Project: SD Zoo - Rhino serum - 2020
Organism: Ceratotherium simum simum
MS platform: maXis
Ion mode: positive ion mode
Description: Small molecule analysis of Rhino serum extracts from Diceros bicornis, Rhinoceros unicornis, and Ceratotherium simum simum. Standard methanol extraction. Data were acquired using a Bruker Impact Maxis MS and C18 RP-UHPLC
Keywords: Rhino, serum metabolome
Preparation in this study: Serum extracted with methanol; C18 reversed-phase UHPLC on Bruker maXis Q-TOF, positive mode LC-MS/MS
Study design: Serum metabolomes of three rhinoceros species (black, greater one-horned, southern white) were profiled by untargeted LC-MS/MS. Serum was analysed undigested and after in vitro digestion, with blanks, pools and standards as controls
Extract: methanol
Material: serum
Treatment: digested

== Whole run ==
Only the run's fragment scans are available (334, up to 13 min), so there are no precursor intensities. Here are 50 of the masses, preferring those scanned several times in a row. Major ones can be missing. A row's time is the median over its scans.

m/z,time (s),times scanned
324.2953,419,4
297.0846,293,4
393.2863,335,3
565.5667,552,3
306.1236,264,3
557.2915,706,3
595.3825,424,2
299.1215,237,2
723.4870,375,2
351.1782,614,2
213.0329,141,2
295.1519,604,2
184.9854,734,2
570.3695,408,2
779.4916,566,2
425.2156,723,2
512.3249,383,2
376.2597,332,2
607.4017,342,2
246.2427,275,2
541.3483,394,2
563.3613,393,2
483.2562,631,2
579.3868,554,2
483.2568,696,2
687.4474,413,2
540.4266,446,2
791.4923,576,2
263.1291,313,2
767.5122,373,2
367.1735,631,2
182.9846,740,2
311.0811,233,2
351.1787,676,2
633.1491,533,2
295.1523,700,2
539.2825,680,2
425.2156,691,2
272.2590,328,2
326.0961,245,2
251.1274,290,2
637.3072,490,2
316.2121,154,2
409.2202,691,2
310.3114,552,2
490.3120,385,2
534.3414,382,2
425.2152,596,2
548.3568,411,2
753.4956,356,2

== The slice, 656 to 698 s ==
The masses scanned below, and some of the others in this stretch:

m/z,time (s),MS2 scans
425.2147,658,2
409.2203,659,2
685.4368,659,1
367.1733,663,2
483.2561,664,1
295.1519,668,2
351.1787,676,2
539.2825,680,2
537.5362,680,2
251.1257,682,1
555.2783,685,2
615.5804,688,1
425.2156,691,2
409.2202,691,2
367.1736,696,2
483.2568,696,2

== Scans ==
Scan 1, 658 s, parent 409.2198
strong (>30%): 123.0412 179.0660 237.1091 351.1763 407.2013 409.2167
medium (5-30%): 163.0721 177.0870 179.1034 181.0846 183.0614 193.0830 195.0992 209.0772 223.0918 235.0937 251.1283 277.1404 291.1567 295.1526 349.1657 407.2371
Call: Ion formula probably C20H34NaO7+. This scan alone may not settle the call. (p = 0.71).
Peak assignments:
123.0412 C5H8NaO2+
163.0721 C8H12NaO2+
179.1034 C9H16NaO2+
181.0846 C10H13O3+
183.0614 C7H12NaO4+
193.0830 C9H14NaO3+
195.0992 C9H16NaO3+
209.0772 C9H14NaO4+
235.0937 C11H16NaO4+
237.1091 C11H18NaO4+
277.1404 C14H22NaO4+
291.1567 C15H24NaO4+
295.1526 C16H23O5+
351.1763 C17H28NaO6+ loss of C3H6O
409.2167 C20H34NaO7+ precursor

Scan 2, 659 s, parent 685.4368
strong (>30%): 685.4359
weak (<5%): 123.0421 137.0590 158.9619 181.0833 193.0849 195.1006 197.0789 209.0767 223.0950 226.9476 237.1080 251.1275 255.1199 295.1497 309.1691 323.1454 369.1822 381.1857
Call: Ion formula C42H63NaO4P+; adduct and structure open. Another ion of the same compound would help confirm this.

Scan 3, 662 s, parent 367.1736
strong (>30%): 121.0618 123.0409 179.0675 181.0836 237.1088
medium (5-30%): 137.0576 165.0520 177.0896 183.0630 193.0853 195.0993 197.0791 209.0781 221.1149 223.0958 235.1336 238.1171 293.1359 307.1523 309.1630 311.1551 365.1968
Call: Likely formula C17H28O7 ([M+Na]+, ion C17H28NaO7+). This scan alone may not settle the call. (p = 0.79).
Peak assignments:
121.0618 C6H10NaO+
123.0409 C5H8NaO2+
137.0576 C6H10NaO2+
165.0520 C7H10NaO3+
177.0896 C11H13O2+
179.0675 C8H12NaO3+
181.0836 C8H14NaO3+
183.0630 C7H12NaO4+
193.0853 C11H13O3+
195.0993 C9H16NaO3+
209.0781 C9H14NaO4+
221.1149 C11H18NaO3+
223.0958 C12H15O4+
237.1088 C11H18NaO4+
293.1359 C14H22NaO5+ loss of C3H6O2
307.1523 C17H23O5+

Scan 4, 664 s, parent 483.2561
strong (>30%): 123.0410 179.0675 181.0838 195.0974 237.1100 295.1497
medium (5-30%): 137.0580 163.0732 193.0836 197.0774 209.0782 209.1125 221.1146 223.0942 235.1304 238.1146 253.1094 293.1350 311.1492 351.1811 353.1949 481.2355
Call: Unassigned.

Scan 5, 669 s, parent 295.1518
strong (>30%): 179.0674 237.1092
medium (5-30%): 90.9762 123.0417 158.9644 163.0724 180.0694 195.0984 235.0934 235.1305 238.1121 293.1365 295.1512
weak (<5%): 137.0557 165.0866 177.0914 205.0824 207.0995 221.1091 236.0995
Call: Ion formula probably C14H24NaO5+. (p = 0.80).
Peak assignments:
123.0417 C5H8NaO2+
163.0724 C8H12NaO2+
177.0914 C11H13O2+
179.0674 C8H12NaO3+
195.0984 C9H16NaO3+
235.0934 C11H16NaO4+ loss of C3H8O
235.1305 C12H20NaO3+ loss of C2H4O2
237.1092 C11H18NaO4+ loss of C3H6O
295.1512 C14H24NaO5+ precursor
Possible structures for C14H24O5 [M+Na]+ (probability):
16% 1,2-bis[(4S)-2,2-dimethyl-1,3-dioxolan-4-yl]but-3-en-2-ol, C=CC(O)(CC1COC(C)(C)O1)C1COC(C)(C)O1
84% other

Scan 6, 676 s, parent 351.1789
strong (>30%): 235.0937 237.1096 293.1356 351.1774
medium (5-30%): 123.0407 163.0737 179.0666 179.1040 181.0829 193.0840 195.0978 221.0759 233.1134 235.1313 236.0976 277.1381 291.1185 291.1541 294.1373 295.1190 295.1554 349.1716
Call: Likely formula C17H28O6 ([M+Na]+, ion C17H28NaO6+). (p = 0.84).
Peak assignments:
123.0407 C5H8NaO2+
179.0666 C8H12NaO3+
179.1040 C9H16NaO2+
181.0829 C8H14NaO3+
195.0978 C9H16NaO3+
233.1134 C12H18NaO3+
235.0937 C11H16NaO4+
235.1313 C14H19O3+
237.1096 C11H18NaO4+
291.1185 C14H20NaO5+ loss of C3H8O
293.1356 C14H22NaO5+ loss of C3H6O

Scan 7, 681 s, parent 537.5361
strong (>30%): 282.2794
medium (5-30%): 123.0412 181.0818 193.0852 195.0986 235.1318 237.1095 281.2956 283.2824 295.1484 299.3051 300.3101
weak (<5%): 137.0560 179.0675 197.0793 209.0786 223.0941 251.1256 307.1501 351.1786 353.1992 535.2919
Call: Likely formula C34H68N2O2 ([M+H]+, ion C34H69N2O2+). This scan alone may not settle the call. (p = 0.93).
Peak assignments:
281.2956 C18H37N2+
282.2794 C18H36NO+
299.3051 C18H39N2O+
Possible structures for C34H68N2O2 [M+H]+ (probability):
44% N-[2-(hexadecanoylamino)ethyl]hexadecanamide, CCCCCCCCCCCCCCCC(=O)NCCNC(=O)CCCCCCCCCCCCCCC
56% other

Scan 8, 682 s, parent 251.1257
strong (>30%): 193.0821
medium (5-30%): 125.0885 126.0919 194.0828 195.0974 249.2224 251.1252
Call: Ion formula probably C12H20NaO4+. This scan alone may not settle the call. (p = 0.86).
Peak assignments:
193.0821 C9H14NaO3+ loss of C3H6O
251.1252 C12H20NaO4+ precursor

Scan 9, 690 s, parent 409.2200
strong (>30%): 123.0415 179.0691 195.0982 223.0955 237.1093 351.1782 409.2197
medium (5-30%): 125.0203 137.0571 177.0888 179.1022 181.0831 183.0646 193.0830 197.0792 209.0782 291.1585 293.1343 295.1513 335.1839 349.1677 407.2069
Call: Ion formula probably C20H34NaO7+. This spectrum alone may not be enough to confirm it. (p = 0.59).
Peak assignments:
123.0415 C5H8NaO2+
125.0203 C4H6NaO3+
137.0571 C6H10NaO2+
177.0888 C9H14NaO2+
179.0691 C10H11O3+
181.0831 C8H14NaO3+
183.0646 C9H11O4+
193.0830 C9H14NaO3+
195.0982 C9H16NaO3+
209.0782 C9H14NaO4+
223.0955 C12H15O4+
237.1093 C11H18NaO4+
291.1585 C17H23O4+
293.1343 C14H22NaO5+
295.1513 C14H24NaO5+
335.1839 C19H27O5+
409.2197 C20H34NaO7+ precursor

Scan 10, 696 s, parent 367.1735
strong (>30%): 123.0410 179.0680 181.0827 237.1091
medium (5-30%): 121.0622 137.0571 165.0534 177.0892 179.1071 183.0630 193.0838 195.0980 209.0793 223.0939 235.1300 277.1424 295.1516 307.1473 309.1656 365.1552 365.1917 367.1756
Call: Likely formula C17H28O7 ([M+Na]+, ion C17H28NaO7+). This scan alone may not settle the call. (p = 0.79).
Peak assignments:
121.0622 C6H10NaO+
123.0410 C5H8NaO2+
137.0571 C6H10NaO2+
165.0534 C9H9O3+
179.0680 C8H12NaO3+
179.1071 C11H15O2+
181.0827 C8H14NaO3+
183.0630 C7H12NaO4+
193.0838 C9H14NaO3+
195.0980 C9H16NaO3+
209.0793 C11H13O4+
223.0939 C10H16NaO4+
235.1300 C12H20NaO3+
237.1091 C11H18NaO4+
277.1424 C16H21O4+
295.1516 C14H24NaO5+ loss of C3H4O2
309.1656 C15H26NaO5+ loss of C2H2O2
367.1756 C17H28NaO7+ precursor

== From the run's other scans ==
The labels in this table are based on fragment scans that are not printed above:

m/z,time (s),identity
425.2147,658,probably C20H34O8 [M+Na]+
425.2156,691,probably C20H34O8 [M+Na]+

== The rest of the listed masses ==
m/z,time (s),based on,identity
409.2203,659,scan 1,tentatively C20H34NaO7+
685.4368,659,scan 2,probably C42H63NaO4P+
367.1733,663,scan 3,probably C17H28O7 [M+Na]+
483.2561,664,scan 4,unknown
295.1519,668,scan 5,tentatively C14H24NaO5+
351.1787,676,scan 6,probably C17H28O6 [M+Na]+
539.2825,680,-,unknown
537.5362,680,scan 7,probably C34H68N2O2 [M+H]+
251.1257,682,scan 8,tentatively C12H20NaO4+
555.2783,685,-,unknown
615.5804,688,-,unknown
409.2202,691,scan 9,tentatively C20H34NaO7+
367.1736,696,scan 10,probably C17H28O7 [M+Na]+
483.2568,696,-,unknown